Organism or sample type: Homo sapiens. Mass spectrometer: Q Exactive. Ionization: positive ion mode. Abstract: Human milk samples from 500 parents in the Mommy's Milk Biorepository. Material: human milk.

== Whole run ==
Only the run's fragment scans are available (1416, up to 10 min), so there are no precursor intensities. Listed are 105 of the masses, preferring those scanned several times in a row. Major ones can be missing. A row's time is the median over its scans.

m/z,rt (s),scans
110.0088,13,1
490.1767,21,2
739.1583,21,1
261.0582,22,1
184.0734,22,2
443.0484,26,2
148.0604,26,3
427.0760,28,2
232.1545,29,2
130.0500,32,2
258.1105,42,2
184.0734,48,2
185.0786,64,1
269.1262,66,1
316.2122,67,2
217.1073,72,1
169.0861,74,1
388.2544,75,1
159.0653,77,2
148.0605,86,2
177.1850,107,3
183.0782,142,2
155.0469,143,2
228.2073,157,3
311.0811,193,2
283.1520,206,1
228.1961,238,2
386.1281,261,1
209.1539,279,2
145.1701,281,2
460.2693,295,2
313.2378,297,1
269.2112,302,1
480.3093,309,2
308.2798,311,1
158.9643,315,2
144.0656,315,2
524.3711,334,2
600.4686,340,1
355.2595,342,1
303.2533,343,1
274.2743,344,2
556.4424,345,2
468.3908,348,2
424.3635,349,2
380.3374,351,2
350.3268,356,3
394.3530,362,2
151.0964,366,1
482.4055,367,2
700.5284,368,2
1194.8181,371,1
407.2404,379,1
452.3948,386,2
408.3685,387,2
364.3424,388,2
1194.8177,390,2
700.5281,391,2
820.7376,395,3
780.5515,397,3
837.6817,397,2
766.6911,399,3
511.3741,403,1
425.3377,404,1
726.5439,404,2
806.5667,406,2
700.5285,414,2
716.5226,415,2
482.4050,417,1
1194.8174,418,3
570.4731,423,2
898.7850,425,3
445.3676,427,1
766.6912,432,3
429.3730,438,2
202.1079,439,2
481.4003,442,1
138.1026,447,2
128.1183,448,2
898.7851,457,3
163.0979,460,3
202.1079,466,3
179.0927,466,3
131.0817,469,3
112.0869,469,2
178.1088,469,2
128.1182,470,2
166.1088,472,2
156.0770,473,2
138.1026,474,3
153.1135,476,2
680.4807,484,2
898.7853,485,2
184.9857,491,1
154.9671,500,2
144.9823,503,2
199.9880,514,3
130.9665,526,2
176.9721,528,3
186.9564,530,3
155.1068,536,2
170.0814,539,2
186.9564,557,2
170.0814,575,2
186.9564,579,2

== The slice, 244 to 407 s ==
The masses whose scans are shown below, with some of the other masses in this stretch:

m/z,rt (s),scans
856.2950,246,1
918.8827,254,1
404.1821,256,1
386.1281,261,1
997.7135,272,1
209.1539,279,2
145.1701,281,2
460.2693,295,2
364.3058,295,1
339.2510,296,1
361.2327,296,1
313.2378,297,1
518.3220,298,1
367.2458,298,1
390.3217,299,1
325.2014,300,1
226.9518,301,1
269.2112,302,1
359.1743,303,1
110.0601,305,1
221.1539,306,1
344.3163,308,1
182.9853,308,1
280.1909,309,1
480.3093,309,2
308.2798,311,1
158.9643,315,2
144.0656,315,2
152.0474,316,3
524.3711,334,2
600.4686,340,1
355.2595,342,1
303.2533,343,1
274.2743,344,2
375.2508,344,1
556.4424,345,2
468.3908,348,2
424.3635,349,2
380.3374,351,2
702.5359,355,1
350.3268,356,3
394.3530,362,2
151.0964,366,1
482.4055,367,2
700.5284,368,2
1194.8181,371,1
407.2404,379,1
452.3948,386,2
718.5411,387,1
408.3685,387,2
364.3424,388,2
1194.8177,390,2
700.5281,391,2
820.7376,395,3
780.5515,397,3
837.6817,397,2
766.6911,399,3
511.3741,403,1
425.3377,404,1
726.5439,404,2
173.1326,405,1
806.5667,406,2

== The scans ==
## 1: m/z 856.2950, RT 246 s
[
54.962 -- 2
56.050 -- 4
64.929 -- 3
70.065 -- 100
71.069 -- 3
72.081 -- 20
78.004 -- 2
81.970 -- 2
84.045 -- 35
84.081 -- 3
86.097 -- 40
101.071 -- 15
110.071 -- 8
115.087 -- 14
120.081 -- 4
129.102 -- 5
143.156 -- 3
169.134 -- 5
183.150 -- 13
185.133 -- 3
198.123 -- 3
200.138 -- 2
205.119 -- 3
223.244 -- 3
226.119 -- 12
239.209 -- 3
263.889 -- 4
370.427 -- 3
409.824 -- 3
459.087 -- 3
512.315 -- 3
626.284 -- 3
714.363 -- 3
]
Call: Small ions: 115.087 C5H11N2O+, 110.071 C5H8N3+, 101.071 C4H9N2O+, 86.097 C5H12N+, 84.045 C4H6NO+, 72.081 C4H10N+, 70.065 C4H8N+.

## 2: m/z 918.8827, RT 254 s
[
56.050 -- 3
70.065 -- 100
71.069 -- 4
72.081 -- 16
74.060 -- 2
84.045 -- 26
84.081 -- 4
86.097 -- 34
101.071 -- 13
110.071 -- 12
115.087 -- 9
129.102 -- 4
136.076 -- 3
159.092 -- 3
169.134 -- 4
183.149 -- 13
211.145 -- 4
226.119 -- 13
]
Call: Small ions: 115.087 C5H11N2O+, 110.071 C5H8N3+, 101.071 C4H9N2O+, 86.097 C5H12N+, 84.045 C4H6NO+, 72.081 C4H10N+, 70.065 C4H8N+.

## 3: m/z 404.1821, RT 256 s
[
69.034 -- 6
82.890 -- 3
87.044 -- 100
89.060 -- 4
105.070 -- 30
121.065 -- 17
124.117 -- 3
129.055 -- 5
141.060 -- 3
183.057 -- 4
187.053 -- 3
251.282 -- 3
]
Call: Small ions: 121.065 C8H9O+, 105.070 C8H9+, 87.044 C4H7O2+, 69.034 C4H5O+.

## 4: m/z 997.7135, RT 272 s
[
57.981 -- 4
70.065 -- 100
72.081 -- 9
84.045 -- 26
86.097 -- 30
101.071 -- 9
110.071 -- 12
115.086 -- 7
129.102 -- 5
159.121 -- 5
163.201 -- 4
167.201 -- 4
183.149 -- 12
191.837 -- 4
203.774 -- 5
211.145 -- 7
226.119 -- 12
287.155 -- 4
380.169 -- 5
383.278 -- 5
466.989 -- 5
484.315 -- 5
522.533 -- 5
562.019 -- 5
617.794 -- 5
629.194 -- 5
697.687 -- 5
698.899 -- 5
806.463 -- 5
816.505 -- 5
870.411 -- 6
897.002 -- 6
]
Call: Small ions: 129.102 C6H13N2O+, 115.086 C5H11N2O+, 110.071 C5H8N3+, 101.071 C4H9N2O+, 86.097 C5H12N+, 84.045 C4H6NO+, 72.081 C4H10N+, 70.065 C4H8N+.

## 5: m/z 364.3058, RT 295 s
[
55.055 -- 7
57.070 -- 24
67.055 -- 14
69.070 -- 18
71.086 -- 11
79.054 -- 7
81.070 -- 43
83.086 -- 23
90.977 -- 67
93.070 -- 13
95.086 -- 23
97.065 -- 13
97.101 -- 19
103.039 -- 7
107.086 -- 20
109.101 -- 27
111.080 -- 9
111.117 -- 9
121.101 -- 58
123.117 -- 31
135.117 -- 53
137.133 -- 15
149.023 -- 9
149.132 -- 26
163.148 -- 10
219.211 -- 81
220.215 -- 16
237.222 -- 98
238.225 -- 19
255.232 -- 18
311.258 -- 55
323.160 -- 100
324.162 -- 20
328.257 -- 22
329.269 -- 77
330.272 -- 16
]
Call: The ion is C19H42NO5+. Class: Fatty Acyls.
Assigned peaks: m/z 55.055 C4H7+ | m/z 57.070 C4H9+ | m/z 67.055 C5H7+ | m/z 69.070 C5H9+ | m/z 71.086 C5H11+ | m/z 79.054 C6H7+ | m/z 81.070 C6H9+ | m/z 83.086 C6H11+ | m/z 93.070 C7H9+ | m/z 95.086 C7H11+ | m/z 97.065 C6H9O+ | m/z 97.101 C7H13+ | m/z 103.039 C4H7O3+ | m/z 107.086 C8H11+ | m/z 109.101 C8H13+ | m/z 111.080 C7H11O+ | m/z 111.117 C8H15+ | m/z 121.101 C9H13+ | m/z 123.117 C9H15+ | m/z 135.117 C10H15+ | m/z 137.133 C10H17+ | m/z 149.132 C11H17+ | m/z 163.148 C12H19+ | m/z 219.211 C16H27+ | m/z 237.222 C16H29O+ | m/z 255.232 C16H31O2+ | m/z 311.258 C19H35O3+ | m/z 329.269 C19H37O4+

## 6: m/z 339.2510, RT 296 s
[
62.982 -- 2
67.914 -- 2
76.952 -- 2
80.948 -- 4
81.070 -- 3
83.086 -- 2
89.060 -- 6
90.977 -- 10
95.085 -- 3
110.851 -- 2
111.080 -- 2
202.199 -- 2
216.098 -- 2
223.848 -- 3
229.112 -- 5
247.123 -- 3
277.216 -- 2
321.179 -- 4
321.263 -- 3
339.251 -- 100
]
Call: The ion is C18H36NaO4+. Another ion of the same compound would help confirm this.

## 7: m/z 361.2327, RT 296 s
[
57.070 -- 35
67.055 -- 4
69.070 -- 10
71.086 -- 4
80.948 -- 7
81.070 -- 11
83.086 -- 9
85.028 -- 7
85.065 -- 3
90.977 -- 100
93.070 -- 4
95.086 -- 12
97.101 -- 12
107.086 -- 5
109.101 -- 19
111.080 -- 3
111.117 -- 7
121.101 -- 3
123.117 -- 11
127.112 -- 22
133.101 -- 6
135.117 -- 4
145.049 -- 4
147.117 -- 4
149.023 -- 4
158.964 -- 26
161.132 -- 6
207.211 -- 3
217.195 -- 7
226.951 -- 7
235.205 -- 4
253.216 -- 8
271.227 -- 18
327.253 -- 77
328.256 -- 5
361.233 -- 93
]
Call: Small ions: 161.132 C12H17+, 133.101 C10H13+, 127.112 C8H15O+, 123.117 C9H15+, 111.117 C8H15+, 109.101 C8H13+, 97.101 C7H13+, 95.086 C7H11+, 85.028 C4H5O2+, 83.086 C6H11+, 81.070 C6H9+, 69.070 C5H9+.

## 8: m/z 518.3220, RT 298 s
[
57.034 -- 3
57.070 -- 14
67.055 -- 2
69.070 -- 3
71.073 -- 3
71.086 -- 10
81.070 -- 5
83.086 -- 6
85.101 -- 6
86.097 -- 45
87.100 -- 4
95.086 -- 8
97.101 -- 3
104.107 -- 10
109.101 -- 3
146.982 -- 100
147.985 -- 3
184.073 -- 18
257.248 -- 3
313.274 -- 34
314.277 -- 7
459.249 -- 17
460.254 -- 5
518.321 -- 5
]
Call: Likely the lipid LPC 16:0 (C24H50NO7P, [M+Na]+).
Assigned peaks: m/z 57.070 C4H9+ | m/z 71.086 C5H11+ | m/z 81.070 C6H9+ | m/z 83.086 C6H11+ | m/z 85.101 C6H13+ | m/z 86.097 C5H12N+ | m/z 95.086 C7H11+ | m/z 104.107 C5H14NO+ | m/z 146.982 C2H5NaO4P+ | m/z 313.274 C19H37O3+ | m/z 459.249 C21H41NaO7P+ | m/z 518.321 C24H50NNaO7P+ precursor

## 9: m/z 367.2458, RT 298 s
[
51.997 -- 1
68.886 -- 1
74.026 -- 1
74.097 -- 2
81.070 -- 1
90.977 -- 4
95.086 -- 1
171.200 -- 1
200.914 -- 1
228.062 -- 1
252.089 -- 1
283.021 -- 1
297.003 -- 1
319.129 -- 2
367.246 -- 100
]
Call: The ion is C19H36NaO5+. Another ion of the same compound would help confirm this.

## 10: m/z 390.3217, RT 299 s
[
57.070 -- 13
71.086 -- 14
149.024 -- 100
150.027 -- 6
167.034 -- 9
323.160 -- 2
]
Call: C21H44NO5+; most likely C21H40O5 as [M+NH4]+. No structure assigned.

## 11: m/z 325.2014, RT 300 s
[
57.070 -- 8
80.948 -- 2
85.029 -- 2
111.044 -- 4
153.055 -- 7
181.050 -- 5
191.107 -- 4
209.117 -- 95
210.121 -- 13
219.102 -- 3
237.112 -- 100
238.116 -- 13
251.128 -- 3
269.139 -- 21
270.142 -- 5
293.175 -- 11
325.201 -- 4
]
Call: C18H29O5+; most likely C18H28O5 as [M+H]+. No structure assigned.
Assigned peaks: m/z 57.070 C4H9+ | m/z 111.044 C6H7O2+ | m/z 153.055 C8H9O3+ | m/z 181.050 C9H9O4+ | m/z 209.117 C12H17O3+ | m/z 237.112 C13H17O4+ | m/z 269.139 C14H21O5+ | m/z 293.175 C17H25O4+ | m/z 325.201 C18H29O5+ precursor

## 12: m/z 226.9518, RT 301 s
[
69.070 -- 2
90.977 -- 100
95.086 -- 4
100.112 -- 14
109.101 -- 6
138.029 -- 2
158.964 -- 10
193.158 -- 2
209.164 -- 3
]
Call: Likely salt cluster ion.

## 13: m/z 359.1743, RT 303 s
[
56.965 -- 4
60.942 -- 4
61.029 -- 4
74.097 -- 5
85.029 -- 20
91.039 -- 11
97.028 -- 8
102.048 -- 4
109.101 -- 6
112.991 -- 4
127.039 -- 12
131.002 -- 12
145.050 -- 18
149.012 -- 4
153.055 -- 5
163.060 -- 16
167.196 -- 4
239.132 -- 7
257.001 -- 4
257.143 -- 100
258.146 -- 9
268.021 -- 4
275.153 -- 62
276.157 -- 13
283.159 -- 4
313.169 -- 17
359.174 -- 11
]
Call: Losses from the precursor: CH2O2 to 313.169. Small ions: 153.055 C8H9O3+, 145.050 C6H9O4+, 127.039 C6H7O3+, 109.101 C8H13+, 97.028 C5H5O2+, 91.039 C3H7O3+, 85.029 C4H5O2+, 74.097 C4H12N+.

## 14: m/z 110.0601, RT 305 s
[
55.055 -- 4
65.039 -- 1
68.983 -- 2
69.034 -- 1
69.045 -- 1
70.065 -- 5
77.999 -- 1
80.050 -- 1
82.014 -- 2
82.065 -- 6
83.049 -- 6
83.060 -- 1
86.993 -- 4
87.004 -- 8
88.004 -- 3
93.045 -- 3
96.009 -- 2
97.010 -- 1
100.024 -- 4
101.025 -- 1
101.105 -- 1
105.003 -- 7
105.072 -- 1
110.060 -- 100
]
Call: Tentative composition C6H8NO+. This scan alone may not settle the call.

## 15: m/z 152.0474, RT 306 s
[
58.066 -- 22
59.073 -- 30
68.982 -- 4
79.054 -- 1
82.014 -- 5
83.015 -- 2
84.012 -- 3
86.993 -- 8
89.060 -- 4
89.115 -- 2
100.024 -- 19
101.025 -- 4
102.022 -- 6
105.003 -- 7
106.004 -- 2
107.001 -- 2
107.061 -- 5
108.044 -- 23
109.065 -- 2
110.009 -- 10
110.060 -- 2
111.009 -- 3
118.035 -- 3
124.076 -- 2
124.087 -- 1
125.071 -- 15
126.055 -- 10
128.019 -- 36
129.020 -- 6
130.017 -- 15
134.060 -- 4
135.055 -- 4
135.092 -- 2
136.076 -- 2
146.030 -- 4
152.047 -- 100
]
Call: The ion is C6H11KNO+. Another ion of the same compound would help confirm this.

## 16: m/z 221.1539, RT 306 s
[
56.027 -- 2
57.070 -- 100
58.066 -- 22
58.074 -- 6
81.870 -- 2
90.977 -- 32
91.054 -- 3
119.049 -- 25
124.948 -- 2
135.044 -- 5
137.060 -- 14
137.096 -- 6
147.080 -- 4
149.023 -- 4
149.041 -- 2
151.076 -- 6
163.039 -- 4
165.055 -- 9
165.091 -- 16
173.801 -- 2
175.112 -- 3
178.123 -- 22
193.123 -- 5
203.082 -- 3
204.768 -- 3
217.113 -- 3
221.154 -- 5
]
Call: [M+H]+ of C14H20O2, probably 2,6-Di-tert-butyl-1,4-benzoquinone, CC(C)(C)C1=CC(=O)C=C(C(C)(C)C)C1=O.
Structure candidates for C14H20O2 [M+H]+, most likely first: 2,6-Di-tert-butyl-1,4-benzoquinone, CC(C)(C)C1=CC(=O)C=C(C(C)(C)C)C1=O 0.82 | CC(C)(C)C1=CC(=O)C(C(C)(C)C)=CC1=O 0.07 | none of these 0.11
Assigned peaks: m/z 57.070 C4H9+ (*C(C)(C)C) | m/z 119.049 C8H7O+ | m/z 135.044 C8H7O2+ | m/z 137.060 C8H9O2+ | m/z 137.096 C9H13O+ | m/z 147.080 C10H11O+ | m/z 151.076 C9H11O2+ | m/z 165.091 C10H13O2+ (*C1=CC(=O)C=C(C(C)(C)C)C1=O) | m/z 193.123 C12H17O2+ | m/z 221.154 C14H21O2+ precursor

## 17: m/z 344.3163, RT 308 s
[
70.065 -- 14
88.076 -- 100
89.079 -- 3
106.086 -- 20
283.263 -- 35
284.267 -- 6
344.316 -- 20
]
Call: [M+H]+ of C20H41NO3; a weak lead is N,N-bis(2-hydroxyethyl)hexadecanamide, CCCCCCCCCCCCCCCC(=O)N(CCO)CCO or something close to it.
Assigned peaks: m/z 70.065 C4H8N+ | m/z 88.076 C4H10NO+ | m/z 106.086 C4H12NO2+ | m/z 283.263 C18H35O2+ | m/z 344.316 C20H42NO3+ precursor

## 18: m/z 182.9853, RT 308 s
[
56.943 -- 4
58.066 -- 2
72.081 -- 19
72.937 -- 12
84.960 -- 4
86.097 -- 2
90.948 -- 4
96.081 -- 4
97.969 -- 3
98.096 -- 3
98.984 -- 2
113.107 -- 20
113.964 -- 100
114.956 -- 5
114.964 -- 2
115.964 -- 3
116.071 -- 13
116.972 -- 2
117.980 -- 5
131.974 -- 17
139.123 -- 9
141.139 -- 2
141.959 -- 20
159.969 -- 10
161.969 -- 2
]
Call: Likely inorganic or metal-containing ion.

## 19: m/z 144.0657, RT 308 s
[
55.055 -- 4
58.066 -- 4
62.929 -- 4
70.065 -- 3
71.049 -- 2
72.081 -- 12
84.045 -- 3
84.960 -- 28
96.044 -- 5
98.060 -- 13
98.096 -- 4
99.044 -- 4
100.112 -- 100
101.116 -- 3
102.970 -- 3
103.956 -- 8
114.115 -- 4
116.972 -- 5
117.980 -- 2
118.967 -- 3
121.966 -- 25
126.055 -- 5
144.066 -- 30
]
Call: The ion is C6H10NO3+. Another ion of the same compound would help confirm this. Much of the strong signal is not assigned to this ion.

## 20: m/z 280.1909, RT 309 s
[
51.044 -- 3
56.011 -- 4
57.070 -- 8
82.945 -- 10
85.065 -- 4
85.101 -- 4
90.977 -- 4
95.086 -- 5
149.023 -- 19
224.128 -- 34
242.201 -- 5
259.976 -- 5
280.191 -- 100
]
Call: C16H26NO3+; most likely C16H25NO3 as [M+H]+. No structure assigned.
Structure candidates for C16H25NO3 [M+H]+, most likely first: (5-amino-2,4-ditert-butylphenyl) methyl carbonate, COC(=O)Oc1cc(N)c(C(C)(C)C)cc1C(C)(C)C 0.10 | none of these 0.90
Assigned peaks: m/z 57.070 C4H9+ | m/z 85.065 C5H9O+ | m/z 85.101 C6H13+ | m/z 95.086 C7H11+ | m/z 149.023 C8H5O3+ | m/z 224.128 C12H18NO3+ | m/z 280.191 C16H26NO3+ precursor

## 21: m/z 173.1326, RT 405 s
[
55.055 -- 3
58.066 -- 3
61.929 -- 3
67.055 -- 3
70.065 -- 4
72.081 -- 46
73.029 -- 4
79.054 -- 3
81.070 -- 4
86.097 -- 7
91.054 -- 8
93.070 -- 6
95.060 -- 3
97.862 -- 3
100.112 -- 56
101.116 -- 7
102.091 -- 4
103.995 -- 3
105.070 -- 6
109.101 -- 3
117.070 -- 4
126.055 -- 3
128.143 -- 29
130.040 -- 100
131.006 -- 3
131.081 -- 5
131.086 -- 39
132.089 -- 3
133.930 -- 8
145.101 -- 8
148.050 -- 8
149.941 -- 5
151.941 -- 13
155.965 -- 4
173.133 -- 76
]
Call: The ion is C13H17+. This scan alone may not settle the call. Much of the strong signal is not assigned to this ion.

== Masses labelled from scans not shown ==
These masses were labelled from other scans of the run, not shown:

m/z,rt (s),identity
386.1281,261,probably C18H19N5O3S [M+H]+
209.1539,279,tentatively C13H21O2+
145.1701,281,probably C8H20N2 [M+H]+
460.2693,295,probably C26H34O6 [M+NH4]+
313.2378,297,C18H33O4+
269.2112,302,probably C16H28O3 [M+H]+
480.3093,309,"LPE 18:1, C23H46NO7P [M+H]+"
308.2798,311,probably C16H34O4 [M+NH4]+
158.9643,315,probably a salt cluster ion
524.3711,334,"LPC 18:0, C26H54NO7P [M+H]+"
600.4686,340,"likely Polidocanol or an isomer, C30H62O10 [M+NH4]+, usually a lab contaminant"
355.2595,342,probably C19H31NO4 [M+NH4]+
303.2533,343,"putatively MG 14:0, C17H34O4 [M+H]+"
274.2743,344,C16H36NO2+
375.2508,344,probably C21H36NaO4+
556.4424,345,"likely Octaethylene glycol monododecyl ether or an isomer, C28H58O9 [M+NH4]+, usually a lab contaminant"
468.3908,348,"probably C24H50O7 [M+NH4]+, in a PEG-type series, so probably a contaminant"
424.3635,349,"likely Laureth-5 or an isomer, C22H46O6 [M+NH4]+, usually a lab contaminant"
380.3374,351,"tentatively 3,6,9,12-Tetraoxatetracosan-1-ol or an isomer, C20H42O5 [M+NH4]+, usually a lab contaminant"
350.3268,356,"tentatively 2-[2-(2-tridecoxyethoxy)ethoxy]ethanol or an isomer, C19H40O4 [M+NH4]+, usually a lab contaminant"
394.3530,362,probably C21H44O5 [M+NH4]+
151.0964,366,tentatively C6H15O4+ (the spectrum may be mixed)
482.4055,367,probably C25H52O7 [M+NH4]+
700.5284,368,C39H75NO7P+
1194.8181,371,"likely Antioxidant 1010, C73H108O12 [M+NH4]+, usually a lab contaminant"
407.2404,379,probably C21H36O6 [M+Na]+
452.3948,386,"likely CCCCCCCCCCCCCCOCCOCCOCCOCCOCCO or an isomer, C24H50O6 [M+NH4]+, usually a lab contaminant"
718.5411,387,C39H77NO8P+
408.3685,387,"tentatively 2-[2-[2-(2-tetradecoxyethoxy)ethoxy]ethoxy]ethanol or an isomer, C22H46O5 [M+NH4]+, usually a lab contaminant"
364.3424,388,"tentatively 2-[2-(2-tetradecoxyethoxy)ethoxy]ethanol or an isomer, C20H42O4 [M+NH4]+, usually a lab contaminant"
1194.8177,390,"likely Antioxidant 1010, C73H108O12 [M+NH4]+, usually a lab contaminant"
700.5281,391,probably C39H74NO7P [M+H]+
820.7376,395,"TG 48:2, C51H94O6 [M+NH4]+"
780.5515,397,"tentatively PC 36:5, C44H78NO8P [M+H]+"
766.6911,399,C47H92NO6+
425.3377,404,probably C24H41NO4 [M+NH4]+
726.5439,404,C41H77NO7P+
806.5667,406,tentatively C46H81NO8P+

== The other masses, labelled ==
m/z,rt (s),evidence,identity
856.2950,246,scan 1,unassigned
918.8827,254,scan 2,unassigned
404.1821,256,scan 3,unassigned
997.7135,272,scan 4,unassigned
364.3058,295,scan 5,C19H42NO5+
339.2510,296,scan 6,probably C18H36NaO4+
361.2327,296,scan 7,unassigned
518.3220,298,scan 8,"likely LPC 16:0, C24H50NO7P [M+Na]+"
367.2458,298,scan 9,probably C19H36NaO5+
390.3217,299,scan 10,probably C21H40O5 [M+NH4]+
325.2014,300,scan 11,probably C18H28O5 [M+H]+
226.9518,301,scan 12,probably a salt cluster ion
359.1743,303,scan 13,unassigned
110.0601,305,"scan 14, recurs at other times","tentatively C6H8NO+ (perhaps background, or a peak's tail)"
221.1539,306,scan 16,"likely 2,6-Di-tert-butyl-1,4-benzoquinone, C14H20O2 [M+H]+, usually a lab contaminant"
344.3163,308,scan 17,"tentatively N,N-bis(2-hydroxyethyl)hexadecanamide or an isomer, C20H41NO3 [M+H]+, usually a lab contaminant"
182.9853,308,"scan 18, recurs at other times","probably an inorganic or metal-containing ion (perhaps background, or a peak's tail)"
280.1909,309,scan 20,probably C16H25NO3 [M+H]+
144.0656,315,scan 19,probably C6H10NO3+ (the spectrum may be mixed)
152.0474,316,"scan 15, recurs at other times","probably C6H11KNO+ (perhaps background, or a peak's tail)"
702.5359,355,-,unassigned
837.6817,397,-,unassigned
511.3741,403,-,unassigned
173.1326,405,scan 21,probably C13H17+ (the spectrum may be mixed)